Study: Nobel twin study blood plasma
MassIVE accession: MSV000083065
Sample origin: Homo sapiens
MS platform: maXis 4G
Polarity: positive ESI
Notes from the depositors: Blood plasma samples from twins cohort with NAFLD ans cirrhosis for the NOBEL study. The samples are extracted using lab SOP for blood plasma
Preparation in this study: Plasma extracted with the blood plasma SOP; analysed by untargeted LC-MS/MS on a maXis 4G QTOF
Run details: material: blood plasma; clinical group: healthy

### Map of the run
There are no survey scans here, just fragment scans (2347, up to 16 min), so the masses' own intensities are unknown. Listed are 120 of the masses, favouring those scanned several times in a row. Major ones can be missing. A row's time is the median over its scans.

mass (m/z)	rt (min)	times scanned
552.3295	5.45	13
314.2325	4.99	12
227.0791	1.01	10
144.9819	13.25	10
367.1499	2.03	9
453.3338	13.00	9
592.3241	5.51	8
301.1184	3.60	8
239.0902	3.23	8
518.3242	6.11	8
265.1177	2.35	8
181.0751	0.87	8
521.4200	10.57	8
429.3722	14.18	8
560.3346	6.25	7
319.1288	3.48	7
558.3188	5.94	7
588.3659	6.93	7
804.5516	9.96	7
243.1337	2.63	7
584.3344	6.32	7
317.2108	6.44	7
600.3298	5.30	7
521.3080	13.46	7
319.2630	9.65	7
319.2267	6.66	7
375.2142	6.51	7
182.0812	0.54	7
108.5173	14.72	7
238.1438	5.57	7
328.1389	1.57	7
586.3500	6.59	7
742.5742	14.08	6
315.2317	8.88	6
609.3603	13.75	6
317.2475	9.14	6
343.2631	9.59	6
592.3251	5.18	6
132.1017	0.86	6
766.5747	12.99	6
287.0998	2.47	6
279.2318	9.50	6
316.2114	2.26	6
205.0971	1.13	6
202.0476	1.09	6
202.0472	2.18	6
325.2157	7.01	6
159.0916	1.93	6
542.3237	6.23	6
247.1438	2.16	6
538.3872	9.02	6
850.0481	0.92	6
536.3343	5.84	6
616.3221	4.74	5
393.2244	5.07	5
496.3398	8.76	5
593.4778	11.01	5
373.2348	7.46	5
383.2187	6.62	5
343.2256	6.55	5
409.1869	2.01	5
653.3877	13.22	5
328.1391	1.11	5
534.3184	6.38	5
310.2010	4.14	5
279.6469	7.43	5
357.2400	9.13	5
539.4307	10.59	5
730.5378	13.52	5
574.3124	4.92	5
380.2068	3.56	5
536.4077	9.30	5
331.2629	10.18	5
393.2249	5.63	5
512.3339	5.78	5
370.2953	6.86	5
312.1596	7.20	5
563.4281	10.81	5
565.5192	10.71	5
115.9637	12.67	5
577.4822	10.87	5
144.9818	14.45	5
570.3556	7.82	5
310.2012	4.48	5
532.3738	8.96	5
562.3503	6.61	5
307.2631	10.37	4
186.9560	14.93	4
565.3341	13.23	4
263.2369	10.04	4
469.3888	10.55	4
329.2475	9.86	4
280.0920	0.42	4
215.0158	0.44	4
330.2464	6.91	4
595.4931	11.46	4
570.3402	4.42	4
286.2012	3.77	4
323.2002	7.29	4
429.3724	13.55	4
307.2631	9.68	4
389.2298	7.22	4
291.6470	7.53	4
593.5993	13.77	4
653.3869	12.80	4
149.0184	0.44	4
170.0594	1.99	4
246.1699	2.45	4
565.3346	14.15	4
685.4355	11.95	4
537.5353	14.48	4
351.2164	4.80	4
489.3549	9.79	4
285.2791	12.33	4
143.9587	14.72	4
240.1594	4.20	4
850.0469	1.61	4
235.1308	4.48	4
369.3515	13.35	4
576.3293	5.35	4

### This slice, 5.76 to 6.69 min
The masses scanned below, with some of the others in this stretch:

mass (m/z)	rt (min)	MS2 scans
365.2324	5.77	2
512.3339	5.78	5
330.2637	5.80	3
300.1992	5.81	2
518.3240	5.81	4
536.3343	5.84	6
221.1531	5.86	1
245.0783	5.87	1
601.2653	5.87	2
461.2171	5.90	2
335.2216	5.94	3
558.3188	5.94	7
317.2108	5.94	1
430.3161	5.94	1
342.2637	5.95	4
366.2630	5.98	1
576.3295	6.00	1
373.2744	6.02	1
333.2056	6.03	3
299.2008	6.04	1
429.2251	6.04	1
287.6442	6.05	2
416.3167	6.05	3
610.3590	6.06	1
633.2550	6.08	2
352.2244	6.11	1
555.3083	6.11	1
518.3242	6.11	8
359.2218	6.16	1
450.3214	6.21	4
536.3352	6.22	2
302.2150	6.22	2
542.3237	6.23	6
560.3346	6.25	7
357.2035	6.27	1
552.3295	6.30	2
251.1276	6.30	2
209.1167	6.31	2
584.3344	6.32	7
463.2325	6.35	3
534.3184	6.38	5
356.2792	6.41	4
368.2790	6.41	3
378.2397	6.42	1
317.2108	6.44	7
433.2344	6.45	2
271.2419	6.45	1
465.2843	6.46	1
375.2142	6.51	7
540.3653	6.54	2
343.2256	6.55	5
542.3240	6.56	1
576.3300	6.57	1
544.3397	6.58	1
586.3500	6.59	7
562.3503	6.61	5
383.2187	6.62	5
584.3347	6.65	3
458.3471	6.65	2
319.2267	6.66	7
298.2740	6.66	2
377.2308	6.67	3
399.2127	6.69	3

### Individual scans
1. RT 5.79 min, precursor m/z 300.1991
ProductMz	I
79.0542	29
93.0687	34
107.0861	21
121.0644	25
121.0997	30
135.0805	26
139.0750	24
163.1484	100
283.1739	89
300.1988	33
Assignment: Best ion formula, uncertain: C16H30NO2S+.
Annotated peaks:
- 79.0542: C6H7+
- 93.0687: C7H9+
- 107.0861: C8H11+
- 121.0644: C8H9O+
- 135.0805: C9H11O+
- 139.0750: C8H11O2+
- 163.1484: C12H19+
- 300.1988: precursor
Structure candidates for C16H29NO2S [M+H]+, most likely first:
- 1-(3-methyl-1-adamantyl)-4-methylsulfonylbutan-1-amine, CC12CC3CC(C1)CC(C(N)CCCS(C)(=O)=O)(C3)C2 (4%)
- 1-(3,5-dimethyl-1-adamantyl)-3-methylsulfonylpropan-1-amine, CC12CC3CC(C)(C1)CC(C(N)CCS(C)(=O)=O)(C3)C2 (3%)
- N-[1-(1-adamantyl)ethyl]-1-methylsulfonylpropan-2-amine, CC(CS(C)(=O)=O)NC(C)C12CC3CC(CC(C3)C1)C2 (3%)
- none of these (90%)

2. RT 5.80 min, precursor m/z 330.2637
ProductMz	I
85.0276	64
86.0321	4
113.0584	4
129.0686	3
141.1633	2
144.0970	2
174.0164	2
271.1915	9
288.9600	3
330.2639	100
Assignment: Ion formula C18H36NO4+; adduct and structure open. Likely class: Fatty Acyls.
Annotated peaks:
- 85.0276: C4H5O2+
- 113.0584: C6H9O2+
- 129.0686: C10H9+
- 330.2639: precursor

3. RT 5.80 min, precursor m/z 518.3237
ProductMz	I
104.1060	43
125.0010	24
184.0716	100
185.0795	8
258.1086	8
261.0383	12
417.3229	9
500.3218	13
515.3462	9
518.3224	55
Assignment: LPC 18:3, C26H48NO7P, [M+H]+; lysophosphatidylcholine by its class-specific fragments. Double-bond position and branching are not determined.
Annotated peaks:
- 104.1060: C5H14NO+
- 185.0795: C9H13O4+
- 258.1086: C8H21NO6P+
- 518.3224: precursor

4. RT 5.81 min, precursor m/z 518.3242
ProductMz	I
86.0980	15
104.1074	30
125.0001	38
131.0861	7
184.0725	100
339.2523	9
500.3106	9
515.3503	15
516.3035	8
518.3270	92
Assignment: Level 3: LPC 18:3 | C26H48NO7P | [M+H]+. Double-bond position and branching are not determined.
Annotated peaks:
- 104.1074: C5H14NO+
- 125.0001: C2H6O4P+
- 131.0861: C10H11+
- 184.0725: C5H15NO4P+
- 339.2523: C20H35O4+
- 500.3106: C26H47NO6P+
- 518.3270: precursor

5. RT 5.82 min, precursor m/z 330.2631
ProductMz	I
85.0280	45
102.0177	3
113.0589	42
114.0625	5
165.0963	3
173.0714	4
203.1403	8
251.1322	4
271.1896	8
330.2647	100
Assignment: Best ion formula, uncertain: C18H36NO4+.
Annotated peaks:
- 85.0280: C4H5O2+
- 102.0177: C3H4NO3+
- 113.0589: C6H9O2+
- 271.1896: C15H27O4+
- 330.2647: precursor

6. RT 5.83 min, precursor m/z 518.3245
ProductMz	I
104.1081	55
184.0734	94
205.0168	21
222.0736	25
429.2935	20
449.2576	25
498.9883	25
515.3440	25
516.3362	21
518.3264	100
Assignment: [M+H]+ of LPC 18:3, C26H48NO7P (rule-based lipid annotation). Double-bond position and branching are not determined.
Annotated peaks:
- 184.0734: C5H15NO4P+
- 518.3264: precursor

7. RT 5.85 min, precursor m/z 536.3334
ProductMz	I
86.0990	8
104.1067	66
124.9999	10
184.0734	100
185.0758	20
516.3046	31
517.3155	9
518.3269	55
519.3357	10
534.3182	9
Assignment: Ion C26H51NO8P+, likely [M+H]+ of C26H50NO8P; structure open. Likely class: Glycerophospholipids. A better scan would help confirm this.
Annotated peaks:
- 104.1067: C5H14NO+
- 124.9999: C2H6O4P+
- 184.0734: C5H15NO4P+

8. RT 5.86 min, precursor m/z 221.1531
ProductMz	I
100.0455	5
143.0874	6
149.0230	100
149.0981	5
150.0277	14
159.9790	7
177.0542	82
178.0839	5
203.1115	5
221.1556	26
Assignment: Best ion formula, uncertain: C14H21O2+. A better scan would help confirm this. Some main peaks are unassigned, so the spectrum may be mixed.

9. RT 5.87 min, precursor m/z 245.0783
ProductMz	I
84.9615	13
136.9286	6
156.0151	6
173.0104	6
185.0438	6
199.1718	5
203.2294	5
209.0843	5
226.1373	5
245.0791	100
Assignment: Best ion formula, uncertain: C12H14NaO4+. A better scan would help confirm this.

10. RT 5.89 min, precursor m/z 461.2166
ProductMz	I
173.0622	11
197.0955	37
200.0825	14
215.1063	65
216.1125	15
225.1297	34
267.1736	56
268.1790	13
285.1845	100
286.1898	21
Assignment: Ion formula C25H33O8+; adduct and structure open. A better scan would help confirm this.
Annotated peaks:
- 197.0955: C14H13O+
- 200.0825: C13H12O2+•
- 215.1063: C14H15O2+
- 267.1736: C19H23O+
- 285.1845: C19H25O2+

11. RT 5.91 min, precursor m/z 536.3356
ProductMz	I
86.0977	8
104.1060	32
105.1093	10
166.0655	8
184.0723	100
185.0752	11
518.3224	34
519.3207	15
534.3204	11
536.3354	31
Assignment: Ion formula C26H51NO8P+; adduct and structure open. Likely class: Glycerophospholipids.
Annotated peaks:
- 104.1060: C5H14NO+
- 166.0655: C12H8N+
- 184.0723: C5H15NO4P+
- 518.3224: C26H49NO7P+
- 536.3354: precursor

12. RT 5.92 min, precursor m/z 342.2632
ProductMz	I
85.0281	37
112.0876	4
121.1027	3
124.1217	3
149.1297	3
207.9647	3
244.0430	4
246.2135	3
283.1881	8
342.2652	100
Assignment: Mass differences fit C3H9N to 283.1881. Fragments with one fitting formula: 85.0281 C4H5O2+.

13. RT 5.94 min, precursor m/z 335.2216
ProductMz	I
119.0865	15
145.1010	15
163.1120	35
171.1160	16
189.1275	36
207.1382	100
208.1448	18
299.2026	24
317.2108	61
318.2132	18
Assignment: Ion formula C20H31O4+; adduct and structure open.
Annotated peaks:
- 145.1010: C11H13+
- 163.1120: C11H15O+
- 171.1160: C13H15+
- 189.1275: C13H17O+
- 207.1382: C13H19O2+
- 208.1448: C13H20O2+•
- 317.2108: C20H29O3+

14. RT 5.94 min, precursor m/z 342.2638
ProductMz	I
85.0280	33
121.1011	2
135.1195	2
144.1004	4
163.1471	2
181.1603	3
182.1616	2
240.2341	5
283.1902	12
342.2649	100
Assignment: [M+H]+ of CAR 12:1, C19H35NO4 (rule-based lipid annotation). The chain is known only by its carbons and double bonds.
Annotated peaks:
- 85.0280: C4H5O2+
- 121.1011: C9H13+
- 163.1471: C12H19+
- 283.1902: C16H27O4+
- 342.2649: precursor

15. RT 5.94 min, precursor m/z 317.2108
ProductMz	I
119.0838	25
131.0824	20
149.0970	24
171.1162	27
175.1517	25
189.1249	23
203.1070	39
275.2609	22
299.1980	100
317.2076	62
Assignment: Fragments with one fitting formula: 171.1162 C13H15+.

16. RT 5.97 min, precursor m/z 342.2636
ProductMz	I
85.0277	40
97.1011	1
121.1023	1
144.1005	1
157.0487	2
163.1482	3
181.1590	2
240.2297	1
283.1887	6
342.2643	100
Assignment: acylcarnitine; CAR 12:1; C19H35NO4; [M+H]+. The chain is known only by its carbons and double bonds.
Annotated peaks:
- 85.0277: C4H5O2+
- 157.0487: C7H9O4+
- 163.1482: C12H19+
- 181.1590: C12H21O+
- 283.1887: C16H27O4+
- 342.2643: precursor

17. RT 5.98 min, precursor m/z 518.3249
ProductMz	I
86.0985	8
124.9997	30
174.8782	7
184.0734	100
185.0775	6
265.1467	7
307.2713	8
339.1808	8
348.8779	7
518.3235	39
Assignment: lysophosphatidylcholine; LPC 18:3; C26H48NO7P; [M+H]+. The chain is known only by its carbons and double bonds.
Annotated peaks:
- 124.9997: C2H6O4P+
- 184.0734: C5H15NO4P+
- 518.3235: precursor

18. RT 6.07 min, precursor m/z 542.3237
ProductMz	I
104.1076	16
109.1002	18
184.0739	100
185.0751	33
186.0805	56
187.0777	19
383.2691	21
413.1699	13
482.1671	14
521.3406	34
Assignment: lysophosphatidylcholine; LPC 20:5; C28H48NO7P; [M+H]+. The chain is known only by its carbons and double bonds.
Annotated peaks:
- 104.1076: C5H14NO+
- 109.1002: C8H13+
- 383.2691: C22H40O3P+
- 413.1699: C20H30O7P+

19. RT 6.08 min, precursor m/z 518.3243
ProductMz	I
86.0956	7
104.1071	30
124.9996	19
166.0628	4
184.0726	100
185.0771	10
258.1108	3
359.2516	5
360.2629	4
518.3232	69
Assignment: Level 3: LPC 18:3 | C26H48NO7P | [M+H]+. The chain is known only by its carbons and double bonds.
Annotated peaks:
- 86.0956: C5H12N+
- 104.1071: C5H14NO+
- 124.9996: C2H6O4P+
- 166.0628: C5H13NO3P+
- 184.0726: C5H15NO4P+
- 518.3232: precursor

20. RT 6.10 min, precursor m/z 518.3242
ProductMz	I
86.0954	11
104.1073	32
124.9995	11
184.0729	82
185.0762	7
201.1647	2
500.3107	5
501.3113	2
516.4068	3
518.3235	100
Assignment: lysophosphatidylcholine; LPC 18:3; C26H48NO7P; [M+H]+. The chain is known only by its carbons and double bonds.
Annotated peaks:
- 86.0954: C5H12N+
- 104.1073: C5H14NO+
- 124.9995: C2H6O4P+
- 184.0729: C5H15NO4P+
- 500.3107: C26H47NO6P+
- 518.3235: precursor

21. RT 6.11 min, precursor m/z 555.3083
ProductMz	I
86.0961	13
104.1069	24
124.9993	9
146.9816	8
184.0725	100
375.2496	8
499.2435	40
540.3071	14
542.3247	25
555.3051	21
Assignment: Mass differences fit C4H8 to 499.2435. Fragments with one fitting formula: 104.1069 C5H14NO+, 86.0961 C5H12N+. Possible markers: 104.1069 (choline).

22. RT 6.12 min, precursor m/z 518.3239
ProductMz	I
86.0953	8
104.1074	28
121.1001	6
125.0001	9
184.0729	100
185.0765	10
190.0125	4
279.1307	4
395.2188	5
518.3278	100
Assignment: Lipid: LPC 18:3 (C26H48NO7P, [M+H]+). Double-bond position and branching are not determined.
Annotated peaks:
- 86.0953: C5H12N+
- 104.1074: C5H14NO+
- 121.1001: C9H13+
- 125.0001: C2H6O4P+
- 184.0729: C5H15NO4P+
- 395.2188: C18H36O7P+
- 518.3278: precursor

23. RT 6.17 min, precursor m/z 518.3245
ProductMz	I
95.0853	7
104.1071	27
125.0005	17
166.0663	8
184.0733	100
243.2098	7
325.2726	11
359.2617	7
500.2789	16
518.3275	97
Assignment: LPC 18:3, C26H48NO7P, [M+H]+; lysophosphatidylcholine by its class-specific fragments.
Annotated peaks:
- 95.0853: C7H11+
- 104.1071: C5H14NO+
- 184.0733: C5H15NO4P+
- 243.2098: C18H27+
- 325.2726: C20H37O3+
- 518.3275: precursor

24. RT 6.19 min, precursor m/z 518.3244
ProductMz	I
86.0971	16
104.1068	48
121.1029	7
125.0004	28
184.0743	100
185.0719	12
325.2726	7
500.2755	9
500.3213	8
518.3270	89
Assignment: Level 3: LPC 18:3 | C26H48NO7P | [M+H]+. The chain is known only by its carbons and double bonds.
Annotated peaks:
- 86.0971: C5H12N+
- 104.1068: C5H14NO+
- 125.0004: C2H6O4P+
- 325.2726: C20H37O3+
- 518.3270: precursor

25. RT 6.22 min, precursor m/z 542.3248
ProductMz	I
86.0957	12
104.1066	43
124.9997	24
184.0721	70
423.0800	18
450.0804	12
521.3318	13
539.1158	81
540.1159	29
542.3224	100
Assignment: lysophosphatidylcholine; LPC 20:5; C28H48NO7P; [M+H]+.
Annotated peaks:
- 86.0957: C5H12N+
- 104.1066: C5H14NO+
- 124.9997: C2H6O4P+
- 184.0721: C5H15NO4P+
- 542.3224: precursor

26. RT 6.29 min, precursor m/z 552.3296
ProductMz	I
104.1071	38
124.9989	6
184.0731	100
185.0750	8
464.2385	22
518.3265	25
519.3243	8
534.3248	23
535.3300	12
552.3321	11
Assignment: Ion C26H51NO9P+, likely [M+H]+ of C26H50NO9P; structure open. Likely class: Glycerophospholipids.
Annotated peaks:
- 104.1071: C5H14NO+
- 124.9989: C2H6O4P+
- 184.0731: C5H15NO4P+
- 464.2385: C21H39NO8P+
- 552.3321: precursor

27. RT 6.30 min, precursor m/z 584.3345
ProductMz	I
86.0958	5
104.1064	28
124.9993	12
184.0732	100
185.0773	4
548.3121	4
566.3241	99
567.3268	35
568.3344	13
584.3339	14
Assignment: Ion C30H51NO8P+, likely [M+H]+ of C30H50NO8P; structure open. Likely class: Glycerophospholipids.
Annotated peaks:
- 86.0958: C5H12N+
- 104.1064: C5H14NO+
- 124.9993: C2H6O4P+
- 184.0732: C5H15NO4P+
- 566.3241: C30H49NO7P+
- 584.3339: precursor

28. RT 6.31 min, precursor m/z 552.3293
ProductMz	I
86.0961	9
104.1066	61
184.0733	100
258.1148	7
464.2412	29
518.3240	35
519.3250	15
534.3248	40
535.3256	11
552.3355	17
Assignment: Ion C26H51NO9P+, likely [M+H]+ of C26H50NO9P; structure open. Likely class: Glycerophospholipids.
Annotated peaks:
- 86.0961: C5H12N+
- 104.1066: C5H14NO+
- 184.0733: C5H15NO4P+
- 464.2412: C21H39NO8P+

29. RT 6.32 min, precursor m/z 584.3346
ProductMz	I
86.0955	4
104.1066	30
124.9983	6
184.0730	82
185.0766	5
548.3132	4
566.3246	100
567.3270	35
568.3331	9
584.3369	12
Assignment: Ion C30H51NO8P+, likely [M+H]+ of C30H50NO8P; structure open. Likely class: Glycerophospholipids.
Annotated peaks:
- 86.0955: C5H12N+
- 104.1066: C5H14NO+
- 184.0730: C5H15NO4P+
- 566.3246: C30H49NO7P+
- 584.3369: precursor

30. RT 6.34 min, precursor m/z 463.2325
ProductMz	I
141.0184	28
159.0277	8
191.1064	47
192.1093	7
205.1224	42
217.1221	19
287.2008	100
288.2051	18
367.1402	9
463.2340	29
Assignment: Ion formula C25H35O8+; adduct and structure open.
Annotated peaks:
- 141.0184: C6H5O4+
- 159.0277: C6H7O5+
- 191.1064: C12H15O2+
- 205.1224: C13H17O2+
- 217.1221: C14H17O2+
- 287.2008: C19H27O2+
- 463.2340: precursor

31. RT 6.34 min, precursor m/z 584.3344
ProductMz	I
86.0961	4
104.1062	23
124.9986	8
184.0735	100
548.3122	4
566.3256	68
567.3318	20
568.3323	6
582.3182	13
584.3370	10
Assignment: Ion C30H51NO8P+, likely [M+H]+ of C30H50NO8P; structure open. Likely class: Glycerophospholipids.
Annotated peaks:
- 104.1062: C5H14NO+
- 124.9986: C2H6O4P+
- 184.0735: C5H15NO4P+
- 548.3122: C30H47NO6P+
- 584.3370: precursor

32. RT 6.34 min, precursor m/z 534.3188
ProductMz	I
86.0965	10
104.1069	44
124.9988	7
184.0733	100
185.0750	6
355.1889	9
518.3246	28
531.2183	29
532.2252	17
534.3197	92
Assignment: Comes out with scan 26, and the two masses fit one molecule, C26H50NO9P, as [M+H]+ there and [M+H-H2O]+ here. So this ion is probably C26H49NO8P+.
Annotated peaks:
- 86.0965: C5H12N+
- 104.1069: C5H14NO+
- 124.9988: C2H6O4P+
- 184.0733: C5H15NO4P+
- 534.3197: precursor
Structure candidates for C26H48NO8P [M+H]+, most likely first:
- CCCc1oc(CCCCCCCCC(=O)OCC(O)COP(=O)([O-])OCC[N+](C)(C)C)c(C)c1C (in silico) (6%)
- CCCc1oc(CCCCCCCCC(=O)OC(CO)COP(=O)([O-])OCC[N+](C)(C)C)c(C)c1C (in silico) (4%)
- none of these (90%)

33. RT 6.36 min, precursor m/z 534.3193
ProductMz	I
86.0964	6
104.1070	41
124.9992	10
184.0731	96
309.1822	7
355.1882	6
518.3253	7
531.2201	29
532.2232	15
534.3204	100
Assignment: Appears at about the same time as scan 26, and the two masses fit one molecule, C26H50NO9P, as [M+H]+ there and [M+H-H2O]+ here. That would make the ion C26H49NO8P+.
Annotated peaks:
- 86.0964: C5H12N+
- 104.1070: C5H14NO+
- 124.9992: C2H6O4P+
- 184.0731: C5H15NO4P+
- 309.1822: C14H30O5P+
- 355.1882: C15H32O7P+
- 534.3204: precursor
Structure candidates for C26H48NO8P [M+H]+, most likely first:
- CCCc1oc(CCCCCCCCC(=O)OCC(O)COP(=O)([O-])OCC[N+](C)(C)C)c(C)c1C (in silico) (6%)
- CCCc1oc(CCCCCCCCC(=O)OC(CO)COP(=O)([O-])OCC[N+](C)(C)C)c(C)c1C (in silico) (4%)
- none of these (90%)

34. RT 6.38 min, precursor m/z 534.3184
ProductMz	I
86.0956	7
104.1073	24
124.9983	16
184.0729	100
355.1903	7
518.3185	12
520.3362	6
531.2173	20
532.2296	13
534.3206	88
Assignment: Comes out with scan 26, and the two masses fit one molecule, C26H50NO9P, as [M+H]+ there and [M+H-H2O]+ here. The ion is then C26H49NO8P+.
Annotated peaks:
- 86.0956: C5H12N+
- 104.1073: C5H14NO+
- 184.0729: C5H15NO4P+
- 534.3206: precursor
Structure candidates for C26H48NO8P [M+H]+, most likely first:
- CCCc1oc(CCCCCCCCC(=O)OCC(O)COP(=O)([O-])OCC[N+](C)(C)C)c(C)c1C (in silico) (6%)
- CCCc1oc(CCCCCCCCC(=O)OC(CO)COP(=O)([O-])OCC[N+](C)(C)C)c(C)c1C (in silico) (4%)
- none of these (90%)

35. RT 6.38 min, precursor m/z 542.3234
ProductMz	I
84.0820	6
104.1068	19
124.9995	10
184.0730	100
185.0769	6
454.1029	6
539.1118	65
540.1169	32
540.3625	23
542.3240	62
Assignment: [M+H]+ of LPC 20:5, C28H48NO7P (rule-based lipid annotation). The chain is known only by its carbons and double bonds.
Annotated peaks:
- 104.1068: C5H14NO+
- 124.9995: C2H6O4P+
- 184.0730: C5H15NO4P+
- 542.3240: precursor

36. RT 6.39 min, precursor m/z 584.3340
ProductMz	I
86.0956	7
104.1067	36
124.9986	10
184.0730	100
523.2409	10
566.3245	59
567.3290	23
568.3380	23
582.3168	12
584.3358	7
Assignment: Ion C30H51NO8P+, likely [M+H]+ of C30H50NO8P; structure open. Likely class: Glycerophospholipids.
Annotated peaks:
- 86.0956: C5H12N+
- 104.1067: C5H14NO+
- 124.9986: C2H6O4P+
- 184.0730: C5H15NO4P+
- 566.3245: C30H49NO7P+
- 584.3358: precursor

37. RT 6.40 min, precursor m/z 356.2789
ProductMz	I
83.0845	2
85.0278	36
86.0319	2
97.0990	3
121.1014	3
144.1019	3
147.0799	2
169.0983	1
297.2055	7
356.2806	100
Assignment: acylcarnitine; CAR 13:1; C20H37NO4; [M+H]+.
Annotated peaks:
- 83.0845: C6H11+
- 85.0278: C4H5O2+
- 121.1014: C9H13+
- 144.1019: C7H14NO2+
- 147.0799: C10H11O+
- 297.2055: C17H29O4+
- 356.2806: precursor

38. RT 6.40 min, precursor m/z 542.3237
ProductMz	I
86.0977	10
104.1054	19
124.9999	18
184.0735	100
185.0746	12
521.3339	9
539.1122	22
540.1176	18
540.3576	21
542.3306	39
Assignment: LPC 20:5, C28H48NO7P, [M+H]+; lysophosphatidylcholine by its class-specific fragments. Double-bond position and branching are not determined.
Annotated peaks:
- 124.9999: C2H6O4P+
- 184.0735: C5H15NO4P+

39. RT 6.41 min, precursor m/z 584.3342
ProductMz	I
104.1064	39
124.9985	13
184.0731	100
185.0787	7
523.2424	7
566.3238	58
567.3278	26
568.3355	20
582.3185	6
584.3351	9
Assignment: Ion C30H51NO8P+, likely [M+H]+ of C30H50NO8P; structure open. Likely class: Glycerophospholipids.
Annotated peaks:
- 104.1064: C5H14NO+
- 184.0731: C5H15NO4P+
- 566.3238: C30H49NO7P+
- 584.3351: precursor

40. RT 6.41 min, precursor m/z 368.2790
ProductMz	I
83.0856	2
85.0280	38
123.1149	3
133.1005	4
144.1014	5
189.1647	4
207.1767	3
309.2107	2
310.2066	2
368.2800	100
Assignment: Ion formula C21H38NO4+; adduct and structure open. Likely class: Fatty Acyls.
Annotated peaks:
- 83.0856: C6H11+
- 85.0280: C4H5O2+
- 133.1005: C10H13+
- 144.1014: C7H14NO2+
- 368.2800: precursor

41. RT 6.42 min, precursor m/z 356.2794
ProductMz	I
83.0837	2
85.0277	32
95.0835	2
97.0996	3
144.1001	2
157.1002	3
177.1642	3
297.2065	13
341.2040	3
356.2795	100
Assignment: Fragments are those of a acylcarnitine. Mass fits CAR 13:1, C20H37NO4, as [M+H]+. The chain is known only by its carbons and double bonds.
Annotated peaks:
- 85.0277: C4H5O2+
- 157.1002: C12H13+
- 177.1642: C13H21+
- 356.2795: precursor

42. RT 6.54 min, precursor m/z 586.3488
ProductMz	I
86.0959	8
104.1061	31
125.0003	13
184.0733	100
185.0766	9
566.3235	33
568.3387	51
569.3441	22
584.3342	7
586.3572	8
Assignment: Ion C30H53NO8P+, likely [M+H]+ of C30H52NO8P; structure open. Likely class: Glycerophospholipids.
Annotated peaks:
- 86.0959: C5H12N+
- 104.1061: C5H14NO+
- 125.0003: C2H6O4P+
- 184.0733: C5H15NO4P+
- 568.3387: C30H51NO7P+

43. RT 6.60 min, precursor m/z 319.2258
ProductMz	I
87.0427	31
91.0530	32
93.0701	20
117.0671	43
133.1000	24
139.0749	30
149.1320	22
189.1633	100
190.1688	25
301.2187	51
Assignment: Ion formula C20H31O3+; adduct and structure open.
Annotated peaks:
- 91.0530: C7H7+
- 93.0701: C7H9+
- 133.1000: C10H13+
- 139.0749: C8H11O2+
- 149.1320: C11H17+
- 189.1633: C14H21+

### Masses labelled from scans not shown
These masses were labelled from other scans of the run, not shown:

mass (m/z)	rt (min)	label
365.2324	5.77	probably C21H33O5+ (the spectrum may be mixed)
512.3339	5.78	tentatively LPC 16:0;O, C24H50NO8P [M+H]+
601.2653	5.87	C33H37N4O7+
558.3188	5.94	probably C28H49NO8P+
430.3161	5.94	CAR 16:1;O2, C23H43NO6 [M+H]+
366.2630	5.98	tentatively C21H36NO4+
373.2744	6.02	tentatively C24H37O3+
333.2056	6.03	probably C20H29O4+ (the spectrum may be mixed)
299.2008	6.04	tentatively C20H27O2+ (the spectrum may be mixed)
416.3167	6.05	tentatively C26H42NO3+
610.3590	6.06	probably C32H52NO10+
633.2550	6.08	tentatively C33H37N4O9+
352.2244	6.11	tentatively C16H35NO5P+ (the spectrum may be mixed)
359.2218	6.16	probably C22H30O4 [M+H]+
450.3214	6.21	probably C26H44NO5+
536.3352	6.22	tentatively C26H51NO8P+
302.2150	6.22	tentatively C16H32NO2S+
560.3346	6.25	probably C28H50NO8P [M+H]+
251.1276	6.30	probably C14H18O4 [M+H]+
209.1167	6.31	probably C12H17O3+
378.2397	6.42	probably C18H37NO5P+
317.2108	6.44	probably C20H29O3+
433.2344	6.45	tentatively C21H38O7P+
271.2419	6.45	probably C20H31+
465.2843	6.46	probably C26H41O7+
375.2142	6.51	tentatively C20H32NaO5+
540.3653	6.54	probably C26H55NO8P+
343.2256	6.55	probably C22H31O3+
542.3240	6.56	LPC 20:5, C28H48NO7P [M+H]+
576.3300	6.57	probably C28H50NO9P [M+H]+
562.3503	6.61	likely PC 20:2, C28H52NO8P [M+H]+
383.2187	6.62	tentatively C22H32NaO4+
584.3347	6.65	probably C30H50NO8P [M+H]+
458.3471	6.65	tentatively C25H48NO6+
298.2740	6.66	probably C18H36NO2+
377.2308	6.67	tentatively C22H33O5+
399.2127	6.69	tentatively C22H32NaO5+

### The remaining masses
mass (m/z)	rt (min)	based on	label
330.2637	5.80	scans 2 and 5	C18H36NO4+
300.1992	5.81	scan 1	tentatively C16H30NO2S+
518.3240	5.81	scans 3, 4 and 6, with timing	LPC 18:3, C26H48NO7P [M+H]+, though it may just be [M+H-H2O]+ of the molecule that gives 536.3343 (C26H50NO8P)
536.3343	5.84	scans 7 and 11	probably C26H50NO8P [M+H]+
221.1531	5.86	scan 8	tentatively C14H21O2+ (the spectrum may be mixed)
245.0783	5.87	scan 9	tentatively C12H14NaO4+
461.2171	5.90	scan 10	probably C25H33O8+
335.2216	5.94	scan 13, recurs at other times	C20H31O4+ (perhaps background, or a peak's tail)
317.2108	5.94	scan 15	no label
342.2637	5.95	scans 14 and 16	CAR 12:1, C19H35NO4 [M+H]+
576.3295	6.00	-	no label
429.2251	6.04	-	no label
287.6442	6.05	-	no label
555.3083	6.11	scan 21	no label
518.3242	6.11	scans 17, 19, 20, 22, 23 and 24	LPC 18:3, C26H48NO7P [M+H]+
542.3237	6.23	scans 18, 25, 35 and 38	LPC 20:5, C28H48NO7P [M+H]+
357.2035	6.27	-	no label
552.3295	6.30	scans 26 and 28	probably C26H50NO9P [M+H]+
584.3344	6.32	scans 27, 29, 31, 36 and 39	probably C30H50NO8P [M+H]+
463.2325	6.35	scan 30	C25H35O8+
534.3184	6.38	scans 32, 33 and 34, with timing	probably [M+H-H2O]+ of the molecule that gives 552.3295 (C26H50NO9P)
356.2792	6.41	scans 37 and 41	CAR 13:1, C20H37NO4 [M+H]+
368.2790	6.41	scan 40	C21H38NO4+
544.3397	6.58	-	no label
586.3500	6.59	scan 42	probably C30H52NO8P [M+H]+
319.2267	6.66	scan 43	C20H31O3+

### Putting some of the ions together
- At 6.30 min, 2 masses probably come from one molecule, C26H50NO9P: 552.3295 [M+H]+ and 534.3184 [M+H-H2O]+.